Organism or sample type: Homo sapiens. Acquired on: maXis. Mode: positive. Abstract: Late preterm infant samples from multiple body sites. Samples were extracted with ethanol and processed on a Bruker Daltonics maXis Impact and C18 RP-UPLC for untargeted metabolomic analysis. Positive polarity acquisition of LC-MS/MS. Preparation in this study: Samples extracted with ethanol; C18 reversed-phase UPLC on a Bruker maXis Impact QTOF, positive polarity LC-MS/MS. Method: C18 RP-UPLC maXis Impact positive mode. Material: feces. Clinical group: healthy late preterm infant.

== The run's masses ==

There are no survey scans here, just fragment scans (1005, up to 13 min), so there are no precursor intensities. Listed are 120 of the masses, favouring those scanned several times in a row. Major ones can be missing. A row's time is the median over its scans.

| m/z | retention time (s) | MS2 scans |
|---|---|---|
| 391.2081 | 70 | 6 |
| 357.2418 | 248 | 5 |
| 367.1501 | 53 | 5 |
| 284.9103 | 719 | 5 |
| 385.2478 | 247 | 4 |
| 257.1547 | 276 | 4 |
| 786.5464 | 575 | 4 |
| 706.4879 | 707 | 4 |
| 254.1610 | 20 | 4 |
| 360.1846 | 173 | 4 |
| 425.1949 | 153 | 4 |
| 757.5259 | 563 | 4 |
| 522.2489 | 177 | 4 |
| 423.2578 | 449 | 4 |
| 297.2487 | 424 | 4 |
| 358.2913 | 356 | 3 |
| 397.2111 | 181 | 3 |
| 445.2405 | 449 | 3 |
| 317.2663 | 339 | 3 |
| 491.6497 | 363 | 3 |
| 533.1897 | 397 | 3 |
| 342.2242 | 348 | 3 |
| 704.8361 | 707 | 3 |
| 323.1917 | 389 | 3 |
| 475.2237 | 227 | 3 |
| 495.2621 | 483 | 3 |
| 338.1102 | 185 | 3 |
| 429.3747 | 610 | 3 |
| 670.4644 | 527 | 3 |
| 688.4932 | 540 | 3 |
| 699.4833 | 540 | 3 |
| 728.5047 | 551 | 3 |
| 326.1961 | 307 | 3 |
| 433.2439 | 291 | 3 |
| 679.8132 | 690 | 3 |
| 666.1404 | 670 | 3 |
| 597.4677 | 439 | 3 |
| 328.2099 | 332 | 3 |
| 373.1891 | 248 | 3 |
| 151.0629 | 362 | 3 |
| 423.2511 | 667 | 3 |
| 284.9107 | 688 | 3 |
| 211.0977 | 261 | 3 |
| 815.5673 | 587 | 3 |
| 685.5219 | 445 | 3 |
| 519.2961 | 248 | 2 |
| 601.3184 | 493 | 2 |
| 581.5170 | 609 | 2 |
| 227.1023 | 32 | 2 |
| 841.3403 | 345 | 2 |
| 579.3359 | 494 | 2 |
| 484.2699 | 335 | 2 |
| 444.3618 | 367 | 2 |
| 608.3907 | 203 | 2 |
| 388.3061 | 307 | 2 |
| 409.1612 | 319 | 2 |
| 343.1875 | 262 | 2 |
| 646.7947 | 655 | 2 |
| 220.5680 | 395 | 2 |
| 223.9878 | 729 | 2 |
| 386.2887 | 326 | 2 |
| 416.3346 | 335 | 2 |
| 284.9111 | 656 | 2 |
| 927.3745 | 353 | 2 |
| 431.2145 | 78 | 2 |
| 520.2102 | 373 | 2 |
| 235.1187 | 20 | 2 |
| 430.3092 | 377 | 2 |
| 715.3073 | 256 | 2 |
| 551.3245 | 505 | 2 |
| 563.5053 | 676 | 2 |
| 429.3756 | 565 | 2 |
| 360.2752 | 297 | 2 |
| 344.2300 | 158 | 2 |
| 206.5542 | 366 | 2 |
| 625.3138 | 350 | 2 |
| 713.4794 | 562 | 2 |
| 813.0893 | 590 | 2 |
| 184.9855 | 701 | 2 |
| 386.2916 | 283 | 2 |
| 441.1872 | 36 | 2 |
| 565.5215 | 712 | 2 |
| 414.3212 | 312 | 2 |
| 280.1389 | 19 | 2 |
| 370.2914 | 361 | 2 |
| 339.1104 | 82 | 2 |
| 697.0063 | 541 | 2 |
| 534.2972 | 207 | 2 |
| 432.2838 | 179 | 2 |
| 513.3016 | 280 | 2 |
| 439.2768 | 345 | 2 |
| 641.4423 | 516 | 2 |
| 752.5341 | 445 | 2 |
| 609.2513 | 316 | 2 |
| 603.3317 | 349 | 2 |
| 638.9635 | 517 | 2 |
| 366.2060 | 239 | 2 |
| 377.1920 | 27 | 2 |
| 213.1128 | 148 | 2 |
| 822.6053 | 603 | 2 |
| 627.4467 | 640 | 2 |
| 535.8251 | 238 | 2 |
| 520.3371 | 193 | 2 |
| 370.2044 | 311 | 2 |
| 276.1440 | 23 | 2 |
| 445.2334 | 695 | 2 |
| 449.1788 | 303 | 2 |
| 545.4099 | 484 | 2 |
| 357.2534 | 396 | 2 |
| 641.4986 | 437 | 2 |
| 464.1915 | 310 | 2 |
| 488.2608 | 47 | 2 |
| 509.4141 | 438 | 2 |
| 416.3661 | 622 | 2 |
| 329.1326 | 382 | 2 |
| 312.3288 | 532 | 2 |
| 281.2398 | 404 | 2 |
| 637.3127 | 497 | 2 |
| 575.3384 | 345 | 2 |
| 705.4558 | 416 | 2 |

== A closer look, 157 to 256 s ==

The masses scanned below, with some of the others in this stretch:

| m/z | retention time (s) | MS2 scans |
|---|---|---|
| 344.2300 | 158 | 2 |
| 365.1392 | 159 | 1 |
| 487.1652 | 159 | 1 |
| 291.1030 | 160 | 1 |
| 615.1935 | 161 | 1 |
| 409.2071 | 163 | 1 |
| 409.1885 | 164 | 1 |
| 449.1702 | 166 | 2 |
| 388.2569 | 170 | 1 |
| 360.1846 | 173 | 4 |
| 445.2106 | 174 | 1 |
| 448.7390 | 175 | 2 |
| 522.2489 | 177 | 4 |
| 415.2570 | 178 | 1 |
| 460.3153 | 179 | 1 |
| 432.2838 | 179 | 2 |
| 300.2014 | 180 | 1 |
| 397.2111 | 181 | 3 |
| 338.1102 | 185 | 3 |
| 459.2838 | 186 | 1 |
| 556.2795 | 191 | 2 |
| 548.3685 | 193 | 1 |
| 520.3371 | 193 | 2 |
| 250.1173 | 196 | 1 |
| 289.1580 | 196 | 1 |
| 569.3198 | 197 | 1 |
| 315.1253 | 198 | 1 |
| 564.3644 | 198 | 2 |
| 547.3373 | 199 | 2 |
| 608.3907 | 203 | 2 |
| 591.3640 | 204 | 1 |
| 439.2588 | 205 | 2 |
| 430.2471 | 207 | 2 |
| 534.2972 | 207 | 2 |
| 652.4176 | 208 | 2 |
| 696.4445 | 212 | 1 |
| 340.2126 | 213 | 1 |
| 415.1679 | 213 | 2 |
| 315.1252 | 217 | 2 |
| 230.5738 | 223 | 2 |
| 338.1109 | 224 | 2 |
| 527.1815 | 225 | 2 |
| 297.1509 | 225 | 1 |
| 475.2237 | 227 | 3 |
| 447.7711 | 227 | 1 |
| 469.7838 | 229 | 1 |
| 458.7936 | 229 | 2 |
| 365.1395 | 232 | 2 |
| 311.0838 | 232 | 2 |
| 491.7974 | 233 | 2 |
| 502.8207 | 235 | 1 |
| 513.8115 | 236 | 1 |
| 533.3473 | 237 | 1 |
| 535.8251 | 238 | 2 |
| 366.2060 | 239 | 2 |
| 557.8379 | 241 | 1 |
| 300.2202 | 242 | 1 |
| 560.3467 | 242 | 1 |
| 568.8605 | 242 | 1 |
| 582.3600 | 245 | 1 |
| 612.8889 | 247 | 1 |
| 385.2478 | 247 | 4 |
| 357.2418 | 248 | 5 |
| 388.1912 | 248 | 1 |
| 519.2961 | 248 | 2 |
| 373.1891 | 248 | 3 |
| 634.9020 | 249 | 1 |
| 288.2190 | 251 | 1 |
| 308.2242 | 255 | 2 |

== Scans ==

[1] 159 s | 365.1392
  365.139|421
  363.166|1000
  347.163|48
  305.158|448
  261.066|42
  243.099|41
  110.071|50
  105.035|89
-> Ion formula probably C20H22NaO5+. This ion alone may not settle the call. Much of the strong signal is not assigned to this ion.

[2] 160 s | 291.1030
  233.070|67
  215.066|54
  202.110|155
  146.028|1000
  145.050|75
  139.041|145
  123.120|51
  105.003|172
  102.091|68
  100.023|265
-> C11H19N2O5S+; most likely C11H18N2O5S as [M+H]+. No structure assigned. (p = 0.81). Likely class: Carboxylic acids and derivatives.
Structure candidates for C11H18N2O5S [M+H]+, most likely first:
  0.17 CC(C)C(NC(=O)C1(C)NC(C(=O)O)CS1)C(=O)O (in silico)
  0.03 CC(C)C(NC(=O)C1CSCC(C(=O)O)N1)C(=O)O (in silico)
  0.80 other
Peak assignments:
  100.023 C4H6NS+
  102.091 C5H12NO+
  145.050 C6H9O4+
  146.028 C5H8NO2S+
  202.110 C9H16NO4+ loss of C2H3NOS
  215.066 C8H11N2O5+ loss of C3H8S

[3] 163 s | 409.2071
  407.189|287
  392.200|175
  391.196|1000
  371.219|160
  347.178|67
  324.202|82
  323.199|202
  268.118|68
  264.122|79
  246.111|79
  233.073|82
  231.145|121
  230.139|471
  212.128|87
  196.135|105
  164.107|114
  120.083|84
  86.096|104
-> Ion formula probably C22H30N2NaO4+. This ion alone may not settle the call.

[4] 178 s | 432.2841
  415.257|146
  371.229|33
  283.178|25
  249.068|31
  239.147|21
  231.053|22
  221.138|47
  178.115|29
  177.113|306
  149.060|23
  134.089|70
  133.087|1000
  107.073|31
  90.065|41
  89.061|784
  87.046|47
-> Likely Nonaethylene glycol, OCCOCCOCCOCCOCCOCCOCCOCCOCCO (C18H38O10, [M+NH4]+). (p = 0.87). Likely class: Organooxygen compounds.
Structure candidates for C18H38O10 [M+NH4]+, most likely first:
  0.87 Nonaethylene glycol, OCCOCCOCCOCCOCCOCCOCCOCCOCCO
  0.13 other
Peak assignments:
  87.046 C4H7O2+
  89.061 C4H9O2+ (*CCOCCO)
  133.087 C6H13O3+ (*CCOCCOCCO)
  177.113 C8H17O4+ (*CCOCCOCCOCCO)
  221.138 C10H21O5+ (*CCOCCOCCOCCOCCO)
  415.257 C18H39O10+ loss of NH3

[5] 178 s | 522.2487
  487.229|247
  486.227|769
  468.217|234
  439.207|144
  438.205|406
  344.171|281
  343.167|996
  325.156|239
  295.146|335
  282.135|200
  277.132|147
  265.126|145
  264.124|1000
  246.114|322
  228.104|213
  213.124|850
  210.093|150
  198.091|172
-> C25H36N3O9+; most likely C25H35N3O9 as [M+H]+. No structure assigned. (p = 0.85). Likely class: Carboxylic acids and derivatives. This scan alone may not settle the call.
Structure candidates for C25H35N3O9 [M+H]+, most likely first:
  0.12 O=C(CNC(Cc1ccccc1)C(=O)N1CCCC1C(=O)N1CCCC1C(=O)O)C(O)C(O)C(O)CO (in silico)
  0.03 O=C(O)C1CCCN1C(=O)C1CCCN1C(=O)C(Cc1ccccc1)NCC1(O)OC(CO)C(O)C1O (in silico)
  0.85 other
Peak assignments:
  198.091 C13H12NO+
  210.093 C14H12NO+
  213.124 C10H17N2O3+
  228.104 C14H14NO2+
  246.114 C14H16NO3+
  264.124 C14H18NO4+
  282.135 C14H20NO5+
  325.156 C19H21N2O3+
  438.205 C24H28N3O5+
  468.217 C25H30N3O6+ loss of 3 H2O
  486.227 C25H32N3O7+ loss of 2 H2O

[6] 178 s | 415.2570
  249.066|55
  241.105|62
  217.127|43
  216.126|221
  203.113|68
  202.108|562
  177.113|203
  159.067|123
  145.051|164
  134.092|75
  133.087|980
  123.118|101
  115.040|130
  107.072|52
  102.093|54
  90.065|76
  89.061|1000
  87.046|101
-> Elutes with scan 4, and the two masses fit one molecule, C18H38O10, as [M+NH4]+ there and [M+H]+ here. Likely Nonaethylene glycol, OCCOCCOCCOCCOCCOCCOCCOCCOCCO (C18H38O10, [M+H]+). (p = 0.84). Likely class: Organooxygen compounds.
Structure candidates for C18H38O10 [M+H]+, most likely first:
  0.84 Nonaethylene glycol, OCCOCCOCCOCCOCCOCCOCCOCCOCCO
  0.16 other
Peak assignments:
  87.046 C4H7O2+
  89.061 C4H9O2+ (*CCOCCO)
  107.072 C4H11O3+ (*OCCOCCO)
  115.040 C5H7O3+
  123.118 C9H15+
  133.087 C6H13O3+ (*CCOCCOCCO)
  145.051 C6H9O4+
  159.067 C7H11O4+
  177.113 C8H17O4+ (*CCOCCOCCOCCO)

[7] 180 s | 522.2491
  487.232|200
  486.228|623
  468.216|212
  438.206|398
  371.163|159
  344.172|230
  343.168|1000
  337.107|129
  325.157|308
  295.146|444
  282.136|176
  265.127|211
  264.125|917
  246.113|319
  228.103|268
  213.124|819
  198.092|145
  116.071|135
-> C25H36N3O9+; most likely C25H35N3O9 as [M+H]+. No structure assigned. This scan alone may not settle the call. (p = 0.85).
Structure candidates for C25H35N3O9 [M+H]+, most likely first:
  0.12 O=C(CNC(Cc1ccccc1)C(=O)N1CCCC1C(=O)N1CCCC1C(=O)O)C(O)C(O)C(O)CO (in silico)
  0.03 O=C(O)C1CCCN1C(=O)C1CCCN1C(=O)C(Cc1ccccc1)NCC1(O)OC(CO)C(O)C1O (in silico)
  0.85 other
Peak assignments:
  116.071 C5H10NO2+
  198.092 C13H12NO+
  213.124 C10H17N2O3+
  228.103 C14H14NO2+
  246.113 C14H16NO3+
  264.125 C14H18NO4+
  282.136 C14H20NO5+
  295.146 C18H19N2O2+
  337.107 C15H17N2O7+
  371.163 C20H23N2O5+
  438.206 C24H28N3O5+
  468.216 C25H30N3O6+ loss of 3 H2O
  486.228 C25H32N3O7+ loss of 2 H2O

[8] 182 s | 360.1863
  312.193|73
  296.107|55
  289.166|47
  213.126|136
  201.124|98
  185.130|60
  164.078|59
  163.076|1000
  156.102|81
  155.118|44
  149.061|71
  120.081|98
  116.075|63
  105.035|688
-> Tentatively Di(propylene glycol) dibenzoate, CC(COCC(C)OC(=O)c1ccccc1)OC(=O)c1ccccc1 (C20H22O5, [M+NH4]+). (p = 0.60). Likely class: Benzene and substituted derivatives.
Structure candidates for C20H22O5 [M+NH4]+, most likely first:
  0.60 Di(propylene glycol) dibenzoate, CC(COCC(C)OC(=O)c1ccccc1)OC(=O)c1ccccc1
  0.14 2-(2-benzoyloxypropoxy)propyl benzoate, CC(COC(=O)c1ccccc1)OCC(C)OC(=O)c1ccccc1
  0.06 2-(1-benzoyloxypropan-2-yloxy)propyl benzoate, CC(COC(=O)c1ccccc1)OC(C)COC(=O)c1ccccc1
  0.04 3-(3-benzoyloxypropoxy)propyl benzoate, O=C(OCCCOCCCOC(=O)c1ccccc1)c1ccccc1
  0.16 other
Peak assignments:
  105.035 C7H5O+
  149.061 C9H9O2+
  156.102 C8H14NO2+
  163.076 C10H11O2+
  213.126 C15H17O+

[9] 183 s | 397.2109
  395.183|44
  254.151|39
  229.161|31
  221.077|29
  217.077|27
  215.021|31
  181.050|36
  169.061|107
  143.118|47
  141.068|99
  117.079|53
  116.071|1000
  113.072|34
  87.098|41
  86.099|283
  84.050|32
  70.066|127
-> C18H29N4O6+; most likely C18H28N4O6 as [M+H]+. No structure assigned. (p = 0.75). Likely class: Polypeptides. This scan alone may not settle the call.
Structure candidates for C18H28N4O6 [M+H]+, most likely first:
  0.11 CC(C)CC(NC(=O)CNC(=O)C1CCC(=O)N1)C(=O)N1CCCC1C(=O)O (in silico)
  0.05 CCC(C)C(NC(=O)CNC(=O)C1CCC(=O)N1)C(=O)N1CCCC1C(=O)O (in silico)
  0.84 other
Peak assignments:
  70.066 C4H8N+
  86.099 C5H12N+
  116.071 C5H10NO2+
  141.068 C6H9N2O2+
  143.118 C7H15N2O+
  169.061 C7H9N2O3+

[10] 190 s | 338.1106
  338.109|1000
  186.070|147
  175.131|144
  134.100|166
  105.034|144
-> Ion formula probably C18H18NaO5+. What was isolated is the M+1 isotope of that ion.

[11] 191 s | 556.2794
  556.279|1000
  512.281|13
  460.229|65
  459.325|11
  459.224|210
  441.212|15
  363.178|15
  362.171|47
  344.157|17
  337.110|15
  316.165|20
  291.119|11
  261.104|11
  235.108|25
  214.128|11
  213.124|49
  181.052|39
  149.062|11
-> C26H39N5NaO7+; most likely C26H39N5O7 as [M+Na]+. No structure assigned. (p = 0.72).
Peak assignments:
  512.281 C25H39N5NaO5+ loss of CO2
  556.279 C26H39N5NaO7+ precursor

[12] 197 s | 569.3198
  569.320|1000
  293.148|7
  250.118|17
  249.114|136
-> Tentatively dodecaethylene glycol, OCCOCCOCCOCCOCCOCCOCCOCCOCCOCCOCCOCCO (C24H50O13, [M+Na]+). This ion alone may not settle the call. (p = 0.68).
Peak assignments:
  249.114 C14H17O4+
  569.320 C24H50NaO13+ precursor

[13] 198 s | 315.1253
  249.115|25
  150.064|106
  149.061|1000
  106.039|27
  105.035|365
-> Tentatively Diethylene glycol dibenzoate, O=C(OCCOCCOC(=O)c1ccccc1)c1ccccc1 (C18H18O5, [M+H]+). (p = 0.56).
Structure candidates for C18H18O5 [M+H]+, most likely first:
  0.56 Diethylene glycol dibenzoate, O=C(OCCOCCOC(=O)c1ccccc1)c1ccccc1
  0.44 other
Peak assignments:
  105.035 C7H5O+
  149.061 C9H9O2+

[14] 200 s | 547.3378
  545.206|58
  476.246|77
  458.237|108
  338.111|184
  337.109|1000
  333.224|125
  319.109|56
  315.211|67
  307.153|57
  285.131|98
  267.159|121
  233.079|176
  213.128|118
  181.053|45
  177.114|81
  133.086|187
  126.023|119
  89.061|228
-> Appears at about the same time as scan 12, and together they fit one molecule, C24H50O13, as [M+Na]+ there and [M+H]+ here. So this ion is probably C24H51O13+.

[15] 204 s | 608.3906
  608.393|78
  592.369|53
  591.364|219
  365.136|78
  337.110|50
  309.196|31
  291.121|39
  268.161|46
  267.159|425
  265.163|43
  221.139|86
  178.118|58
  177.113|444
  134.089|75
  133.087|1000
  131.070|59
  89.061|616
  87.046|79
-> Ion formula probably C26H58NO14+. This scan alone may not settle the call. (p = 0.55).
Structure candidates for C26H54O14 [M+NH4]+, most likely first:
  0.33 HO-PEG13-OH, OCCOCCOCCOCCOCCOCCOCCOCCOCCOCCOCCOCCOCCO
  0.67 other
Peak assignments:
  87.046 C4H7O2+
  89.061 C4H9O2+
  131.070 C6H11O3+
  133.087 C6H13O3+
  177.113 C8H17O4+
  221.139 C10H21O5+
  267.159 C15H23O4+
  591.364 C26H55O14+ loss of NH3
  608.393 C26H58NO14+ precursor

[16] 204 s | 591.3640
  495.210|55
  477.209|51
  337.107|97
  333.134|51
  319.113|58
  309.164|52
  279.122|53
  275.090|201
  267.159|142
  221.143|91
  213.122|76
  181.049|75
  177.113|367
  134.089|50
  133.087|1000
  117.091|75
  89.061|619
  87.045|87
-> Likely HO-PEG13-OH, OCCOCCOCCOCCOCCOCCOCCOCCOCCOCCOCCOCCOCCO (C26H54O14, [M+H]+). This scan alone may not settle the call. (p = 0.72).
Structure candidates for C26H54O14 [M+H]+, most likely first:
  0.72 HO-PEG13-OH, OCCOCCOCCOCCOCCOCCOCCOCCOCCOCCOCCOCCOCCO
  0.28 other
Peak assignments:
  87.045 C4H7O2+
  89.061 C4H9O2+ (*CCOCCO)
  117.091 C6H13O2+
  133.087 C6H13O3+ (*CCOCCOCCO)
  177.113 C8H17O4+ (*CCOCCOCCOCCO)
  181.049 C9H9O4+
  267.159 C15H23O4+
  279.122 C15H19O5+
  309.164 C24H21+

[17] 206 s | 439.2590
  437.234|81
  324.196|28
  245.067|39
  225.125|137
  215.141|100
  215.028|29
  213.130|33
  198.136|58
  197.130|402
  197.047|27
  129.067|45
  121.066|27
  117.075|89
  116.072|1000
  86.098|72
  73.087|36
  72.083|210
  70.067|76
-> C21H35N4O6+; most likely C21H34N4O6 as [M+H]+. No structure assigned. This scan alone may not settle the call. (p = 0.80).
Peak assignments:
  86.098 C5H12N+
  116.072 C5H10NO2+
  129.067 C5H9N2O2+
  197.130 C10H17N2O2+
  215.141 C10H19N2O3+
  225.125 C11H17N2O3+

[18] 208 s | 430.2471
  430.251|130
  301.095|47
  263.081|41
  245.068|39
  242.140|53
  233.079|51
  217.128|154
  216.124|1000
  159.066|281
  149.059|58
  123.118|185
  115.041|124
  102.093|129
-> Likely COC(=O)CCC(=O)OCCN1C(C)(C)CC(OC(=O)CCC(=O)OC)CC1(C)C (C21H35NO8, [M+H]+). (p = 0.77). Likely class: Carboxylic acids and derivatives.
Structure candidates for C21H35NO8 [M+H]+, most likely first:
  0.77 COC(=O)CCC(=O)OCCN1C(C)(C)CC(OC(=O)CCC(=O)OC)CC1(C)C
  0.23 other
Peak assignments:
  102.093 C5H12NO+
  115.041 C5H7O3+ (*C(=O)CCC(=O)OC)
  123.118 C9H15+
  149.059 C9H9O2+
  159.066 C7H11O4+ (*CCOC(=O)CCC(=O)OC)
  216.124 C10H18NO4+
  242.140 C12H20NO4+
  301.095 C13H17O8+

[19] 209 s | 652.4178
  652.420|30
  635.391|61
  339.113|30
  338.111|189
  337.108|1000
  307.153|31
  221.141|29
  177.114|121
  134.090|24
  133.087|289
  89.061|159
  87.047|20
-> Ion formula probably C28H62NO15+.

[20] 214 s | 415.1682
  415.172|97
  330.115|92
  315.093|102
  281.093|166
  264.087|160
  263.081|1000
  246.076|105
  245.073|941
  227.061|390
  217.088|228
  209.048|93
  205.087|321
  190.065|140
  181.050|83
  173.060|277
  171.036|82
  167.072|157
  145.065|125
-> Likely metal adduct ion. (p = 0.81)

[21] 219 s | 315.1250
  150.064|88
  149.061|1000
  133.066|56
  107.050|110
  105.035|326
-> [M+H]+ of C18H18O5; probably Diethylene glycol dibenzoate, O=C(OCCOCCOC(=O)c1ccccc1)c1ccccc1 or a near isomer. (p = 0.89).
Structure candidates for C18H18O5 [M+H]+, most likely first:
  0.48 Diethylene glycol dibenzoate, O=C(OCCOCCOC(=O)c1ccccc1)c1ccccc1
  0.52 other
Peak assignments:
  105.035 C7H5O+
  107.050 C7H7O+
  133.066 C9H9O+
  149.061 C9H9O2+

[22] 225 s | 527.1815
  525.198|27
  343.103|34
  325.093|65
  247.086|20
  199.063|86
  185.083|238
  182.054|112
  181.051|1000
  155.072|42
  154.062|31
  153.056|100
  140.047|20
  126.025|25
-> [M+H]+ of C24H30O13; a weak lead is COc1cc(C(=O)OCC2OC(Oc3cc(OC)c(OC)c(OC)c3)C(O)C(O)C2O)cc(OC)c1O or something close to it. (p = 0.53). Likely class: Tannins.
Structure candidates for C24H30O13 [M+H]+, most likely first:
  0.12 COc1cc(C(=O)OCC2OC(Oc3cc(OC)c(OC)c(OC)c3)C(O)C(O)C2O)cc(OC)c1O
  0.04 COc1cc(OC)c(OC2OC(COC(=O)c3cc(OC)c(O)c(OC)c3)C(O)C(O)C2O)c(OC)c1 (in silico)
  0.84 other
Peak assignments:
  153.056 C8H9O3+
  155.072 C8H11O3+
  181.051 C9H9O4+
  185.083 C9H13O4+
  199.063 C9H11O5+
  325.093 C15H17O8+

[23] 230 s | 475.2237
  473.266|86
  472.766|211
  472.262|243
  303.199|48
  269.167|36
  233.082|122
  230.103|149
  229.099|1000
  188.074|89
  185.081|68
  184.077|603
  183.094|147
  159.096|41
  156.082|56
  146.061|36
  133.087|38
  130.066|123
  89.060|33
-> Ion formula probably C23H31N4O7+. (p = 0.66).
Peak assignments:
  130.066 C9H8N+
  156.082 C11H10N+
  183.094 C12H11N2+
  184.077 C12H10NO+
  303.199 C19H27O3+

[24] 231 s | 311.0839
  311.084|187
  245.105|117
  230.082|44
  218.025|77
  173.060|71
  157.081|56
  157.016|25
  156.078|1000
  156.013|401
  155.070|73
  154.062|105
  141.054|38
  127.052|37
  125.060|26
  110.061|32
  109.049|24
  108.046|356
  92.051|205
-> Tentatively Sulfadimethoxine, COc1cc(NS(=O)(=O)c2ccc(N)cc2)nc(OC)n1 (C12H14N4O4S, [M+H]+). This scan alone may not settle the call. (p = 0.64).
Structure candidates for C12H14N4O4S [M+H]+, most likely first:
  0.64 Sulfadimethoxine, COc1cc(NS(=O)(=O)c2ccc(N)cc2)nc(OC)n1
  0.07 sulphamoprine, COc1cc(OC)nc(NS(=O)(=O)c2ccc(N)cc2)n1
  0.04 Sulfadoxine, COc1ncnc(NS(=O)(=O)c2ccc(N)cc2)c1OC
  0.25 other
Peak assignments:
  92.051 C6H6N+
  108.046 C6H6NO+
  154.062 C6H8N3O2+
  155.070 C8H11O3+
  156.013 C6H6NO2S+
  156.078 C6H10N3O2+
  218.025 C6H8N3O4S+ loss of C6H7N
  245.105 C12H13N4O2+ loss of H2O2S
  311.084 C12H15N4O4S+ precursor

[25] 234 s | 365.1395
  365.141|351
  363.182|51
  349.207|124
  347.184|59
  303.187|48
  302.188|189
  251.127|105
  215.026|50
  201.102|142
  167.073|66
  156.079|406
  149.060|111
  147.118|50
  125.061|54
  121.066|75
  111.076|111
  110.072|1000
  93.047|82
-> Ion formula probably C20H22NaO5+. This scan alone may not settle the call. (p = 0.68).
Peak assignments:
  121.066 C8H9O+
  125.061 C7H9O2+
  147.118 C11H15+
  149.060 C9H9O2+
  365.141 C20H22NaO5+ precursor

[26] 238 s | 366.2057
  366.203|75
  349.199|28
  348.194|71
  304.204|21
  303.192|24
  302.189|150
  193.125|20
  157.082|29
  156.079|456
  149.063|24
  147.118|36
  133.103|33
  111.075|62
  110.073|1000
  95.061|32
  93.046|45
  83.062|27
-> C18H28N3O5+; most likely C18H27N3O5 as [M+H]+. No structure assigned. This scan alone may not settle the call. (p = 0.84).
Peak assignments:
  93.046 C5H5N2+
  110.073 C5H8N3+
  302.189 C17H24N3O2+ loss of CH2O2 + H2O
  348.194 C18H26N3O4+ loss of H2O
  366.203 C18H28N3O5+ precursor

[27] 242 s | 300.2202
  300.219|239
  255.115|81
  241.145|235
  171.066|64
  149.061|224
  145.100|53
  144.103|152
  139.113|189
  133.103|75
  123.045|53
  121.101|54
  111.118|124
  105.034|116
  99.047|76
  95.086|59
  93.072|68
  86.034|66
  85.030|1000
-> Ion formula C16H30NO4+; adduct and structure open. (p = 0.98).
Peak assignments:
  85.030 C4H5O2+
  93.072 C7H9+
  95.086 C7H11+
  105.034 C7H5O+
  111.118 C8H15+
  121.101 C9H13+
  123.045 C7H7O2+
  133.103 C10H13+
  139.113 C9H15O+
  144.103 C7H14NO2+
  149.061 C9H9O2+
  171.066 C8H11O4+
  241.145 C13H21O4+ loss of C3H9N
  300.219 C16H30NO4+ precursor

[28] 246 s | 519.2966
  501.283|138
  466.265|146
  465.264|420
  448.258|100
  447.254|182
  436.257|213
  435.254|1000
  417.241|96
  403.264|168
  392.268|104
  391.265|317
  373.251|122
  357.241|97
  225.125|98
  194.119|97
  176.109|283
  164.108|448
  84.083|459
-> Ion formula probably C24H43N2O10+. This scan alone may not settle the call. (p = 0.67).
Peak assignments:
  84.083 C5H10N+
  164.108 C10H14NO+
  176.109 C11H14NO+
  194.119 C11H16NO2+
  225.125 C11H17N2O3+
  357.241 C18H33N2O5+
  373.251 C22H33N2O3+
  391.265 C22H35N2O4+
  403.264 C23H35N2O4+
  435.254 C23H35N2O6+
  447.254 C24H35N2O6+
  448.258 C21H38NO9+ loss of C3H5NO
  465.264 C24H37N2O7+ loss of 3 H2O
  501.283 C24H41N2O9+ loss of H2O

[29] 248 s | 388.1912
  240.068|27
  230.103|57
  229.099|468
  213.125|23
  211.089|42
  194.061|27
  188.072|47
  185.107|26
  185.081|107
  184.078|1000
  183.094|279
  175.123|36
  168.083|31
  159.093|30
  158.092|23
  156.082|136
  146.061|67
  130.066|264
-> C20H26N3O5+; most likely C20H25N3O5 as [M+H]+. No structure assigned. (p = 0.96).
Structure candidates for C20H25N3O5 [M+H]+, most likely first:
  0.08 CC(C)CC(NC(=O)C1(C)NC(C(=O)O)Cc2c1[nH]c1ccccc21)C(=O)O (in silico)
  0.03 CCC(C)C(NC(=O)C1(C)NC(C(=O)O)Cc2c1[nH]c1ccccc21)C(=O)O (in silico)
  0.89 other
Peak assignments:
  130.066 C9H8N+
  146.061 C9H8NO+
  156.082 C11H10N+
  183.094 C12H11N2+
  184.078 C12H10NO+
  188.072 C11H10NO2+
  211.089 C13H11N2O+

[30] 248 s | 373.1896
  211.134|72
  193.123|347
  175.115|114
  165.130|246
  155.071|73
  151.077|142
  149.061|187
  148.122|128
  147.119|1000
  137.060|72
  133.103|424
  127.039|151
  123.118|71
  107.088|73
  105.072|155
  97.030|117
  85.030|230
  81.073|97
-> Ion formula probably C18H29O8+. This scan alone may not settle the call. (p = 0.69).
Peak assignments:
  85.030 C4H5O2+
  97.030 C5H5O2+
  105.072 C8H9+
  123.118 C9H15+
  127.039 C6H7O3+
  133.103 C10H13+
  137.060 C8H9O2+
  147.119 C11H15+
  149.061 C9H9O2+
  151.077 C9H11O2+
  155.071 C8H11O3+
  165.130 C11H17O+
  193.123 C12H17O2+
  211.134 C12H19O3+

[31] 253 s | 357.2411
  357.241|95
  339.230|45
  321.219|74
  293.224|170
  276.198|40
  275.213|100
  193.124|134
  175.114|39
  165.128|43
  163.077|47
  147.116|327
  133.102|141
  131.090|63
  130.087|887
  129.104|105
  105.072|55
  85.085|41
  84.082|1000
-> Ion formula probably C18H33N2O5+. This scan alone may not settle the call. (p = 0.66).
Peak assignments:
  84.082 C5H10N+
  105.072 C8H9+
  129.104 C6H13N2O+
  130.087 C6H12NO2+
  133.102 C10H13+
  147.116 C11H15+
  163.077 C10H11O2+
  165.128 C11H17O+
  193.124 C12H17O2+
  275.213 C17H27N2O+
  276.198 C17H26NO2+
  293.224 C17H29N2O2+ loss of CH2O2 + H2O
  321.219 C18H29N2O3+ loss of 2 H2O
  339.230 C18H31N2O4+ loss of H2O
  357.241 C18H33N2O5+ precursor

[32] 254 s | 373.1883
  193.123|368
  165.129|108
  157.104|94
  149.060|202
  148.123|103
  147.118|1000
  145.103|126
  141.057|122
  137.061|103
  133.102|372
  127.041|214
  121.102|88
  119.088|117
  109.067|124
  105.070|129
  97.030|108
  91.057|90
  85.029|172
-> Ion formula probably C18H29O8+. This scan alone may not settle the call. (p = 0.87).
Peak assignments:
  85.029 C4H5O2+
  97.030 C5H5O2+
  105.070 C8H9+
  109.067 C7H9O+
  119.088 C9H11+
  121.102 C9H13+
  127.041 C6H7O3+
  133.102 C10H13+
  137.061 C8H9O2+
  141.057 C7H9O3+
  145.103 C11H13+
  147.118 C11H15+
  149.060 C9H9O2+
  157.104 C12H13+
  165.129 C11H17O+
  193.123 C12H17O2+

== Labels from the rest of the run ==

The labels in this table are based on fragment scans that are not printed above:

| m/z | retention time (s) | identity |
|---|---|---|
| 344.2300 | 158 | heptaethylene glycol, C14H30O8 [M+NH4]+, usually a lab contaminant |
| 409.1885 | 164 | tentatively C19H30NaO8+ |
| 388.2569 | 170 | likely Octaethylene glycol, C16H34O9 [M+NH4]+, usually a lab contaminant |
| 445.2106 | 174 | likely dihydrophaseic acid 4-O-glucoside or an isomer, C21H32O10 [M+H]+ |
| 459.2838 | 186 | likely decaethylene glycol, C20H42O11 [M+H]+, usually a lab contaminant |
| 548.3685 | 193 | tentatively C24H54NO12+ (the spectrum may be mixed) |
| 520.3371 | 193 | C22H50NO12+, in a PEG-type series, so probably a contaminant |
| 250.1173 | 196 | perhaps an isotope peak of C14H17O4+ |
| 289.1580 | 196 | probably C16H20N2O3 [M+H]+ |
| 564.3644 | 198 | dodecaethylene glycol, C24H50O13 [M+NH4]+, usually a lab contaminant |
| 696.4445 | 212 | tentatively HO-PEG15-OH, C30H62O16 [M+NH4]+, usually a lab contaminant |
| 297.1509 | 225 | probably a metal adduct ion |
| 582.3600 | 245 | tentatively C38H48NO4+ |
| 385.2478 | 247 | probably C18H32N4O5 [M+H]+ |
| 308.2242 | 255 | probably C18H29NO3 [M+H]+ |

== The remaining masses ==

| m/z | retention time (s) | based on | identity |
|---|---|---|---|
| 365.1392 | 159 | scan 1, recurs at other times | tentatively C20H22NaO5+ (the spectrum may be mixed) (perhaps background, or a peak's tail) |
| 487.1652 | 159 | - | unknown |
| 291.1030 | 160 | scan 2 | probably C11H18N2O5S [M+H]+ |
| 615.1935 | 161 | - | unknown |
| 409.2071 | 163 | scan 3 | tentatively C22H30N2NaO4+ |
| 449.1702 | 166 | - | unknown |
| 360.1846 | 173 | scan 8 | tentatively Di(propylene glycol) dibenzoate, C20H22O5 [M+NH4]+, usually a lab contaminant |
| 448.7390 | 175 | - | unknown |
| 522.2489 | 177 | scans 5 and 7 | probably C25H35N3O9 [M+H]+ |
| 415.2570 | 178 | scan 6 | likely Nonaethylene glycol, C18H38O10 [M+H]+, usually a lab contaminant |
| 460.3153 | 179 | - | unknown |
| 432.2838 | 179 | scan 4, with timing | probably [M+NH4]+ of the molecule that gives 415.2570 (likely Nonaethylene glycol), usually a lab contaminant |
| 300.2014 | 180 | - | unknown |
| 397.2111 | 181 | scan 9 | probably C18H28N4O6 [M+H]+ |
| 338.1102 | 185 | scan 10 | perhaps an isotope peak of C18H18NaO5+ |
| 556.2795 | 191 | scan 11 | probably C26H39N5O7 [M+Na]+ |
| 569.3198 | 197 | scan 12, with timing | probably [M+Na]+ of the molecule that gives 564.3644 (dodecaethylene glycol), usually a lab contaminant |
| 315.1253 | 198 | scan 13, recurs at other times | tentatively Diethylene glycol dibenzoate, C18H18O5 [M+H]+, usually a lab contaminant (perhaps background, or a peak's tail) |
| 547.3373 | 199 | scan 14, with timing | probably [M+H]+ of the molecule that gives 564.3644 (dodecaethylene glycol), usually a lab contaminant |
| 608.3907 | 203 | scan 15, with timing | probably [M+NH4]+ of the molecule that gives 591.3640 (likely HO-PEG13-OH), usually a lab contaminant |
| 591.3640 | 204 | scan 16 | likely HO-PEG13-OH, C26H54O14 [M+H]+, usually a lab contaminant |
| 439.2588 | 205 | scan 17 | probably C21H34N4O6 [M+H]+ |
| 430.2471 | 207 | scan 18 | likely COC(=O)CCC(=O)OCCN1C(C)(C)CC(OC(=O)CCC(=O)OC)CC1(C)C, C21H35NO8 [M+H]+, usually a lab contaminant |
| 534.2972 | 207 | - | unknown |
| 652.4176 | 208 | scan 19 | tentatively C28H62NO15+, in a PEG-type series, so probably a contaminant |
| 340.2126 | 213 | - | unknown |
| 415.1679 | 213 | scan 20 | probably a metal adduct ion |
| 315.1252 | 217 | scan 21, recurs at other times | likely Diethylene glycol dibenzoate or an isomer, C18H18O5 [M+H]+, usually a lab contaminant (perhaps background, or a peak's tail) |
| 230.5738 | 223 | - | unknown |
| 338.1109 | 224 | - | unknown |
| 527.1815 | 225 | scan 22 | tentatively COc1cc(C(=O)OCC2OC(Oc3cc(OC)c(OC)c(OC)c3)C(O)C(O)C2O)cc(OC)c1O or an isomer, C24H30O13 [M+H]+ |
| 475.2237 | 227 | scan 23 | tentatively C23H31N4O7+ |
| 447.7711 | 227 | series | probably a PEG-type polymer or detergent, one of a series 44.026 Da apart in neutral mass |
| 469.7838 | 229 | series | probably a PEG-type polymer or detergent, one of a series 44.026 Da apart in neutral mass |
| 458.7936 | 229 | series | probably a PEG-type polymer or detergent, one of a series 44.026 Da apart in neutral mass |
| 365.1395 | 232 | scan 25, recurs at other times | tentatively C20H22NaO5+ (perhaps background, or a peak's tail) |
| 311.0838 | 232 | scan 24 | tentatively Sulfadimethoxine, C12H14N4O4S [M+H]+, often an added standard |
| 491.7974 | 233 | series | probably a PEG-type polymer or detergent, one of a series 44.026 Da apart in neutral mass |
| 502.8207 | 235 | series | probably a PEG-type polymer or detergent, one of a series 44.026 Da apart in neutral mass |
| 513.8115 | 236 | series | probably a PEG-type polymer or detergent, one of a series 44.026 Da apart in neutral mass |
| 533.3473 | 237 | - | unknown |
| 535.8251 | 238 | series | probably a PEG-type polymer or detergent, one of a series 44.026 Da apart in neutral mass |
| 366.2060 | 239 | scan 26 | probably C18H27N3O5 [M+H]+ |
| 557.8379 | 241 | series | probably a PEG-type polymer or detergent, one of a series 44.026 Da apart in neutral mass |
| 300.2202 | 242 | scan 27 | C16H30NO4+ |
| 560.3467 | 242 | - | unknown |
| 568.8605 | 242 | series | probably a PEG-type polymer or detergent, one of a series 44.026 Da apart in neutral mass |
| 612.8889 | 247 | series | probably a PEG-type polymer or detergent, one of a series 44.026 Da apart in neutral mass |
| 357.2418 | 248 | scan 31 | tentatively C18H33N2O5+ |
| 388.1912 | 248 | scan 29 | probably C20H25N3O5 [M+H]+ |
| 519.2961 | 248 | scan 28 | tentatively C24H43N2O10+ |
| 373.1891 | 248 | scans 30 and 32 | tentatively C18H29O8+ |
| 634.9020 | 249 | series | probably a PEG-type polymer or detergent, one of a series 44.026 Da apart in neutral mass |
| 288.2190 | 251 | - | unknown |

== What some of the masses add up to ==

- At 178 s, 2 masses probably come from one molecule, likely Nonaethylene glycol (C18H38O10), usually a lab contaminant: 415.2570 [M+H]+ and 432.2838 [M+NH4]+.
- At 198 s, 3 masses probably come from one molecule, dodecaethylene glycol (C24H50O13), usually a lab contaminant: 564.3644 [M+NH4]+, 547.3373 [M+H]+ and 569.3198 [M+Na]+.
- At 204 s, 2 masses probably come from one molecule, likely HO-PEG13-OH (C26H54O14), usually a lab contaminant: 591.3640 [M+H]+ and 608.3907 [M+NH4]+.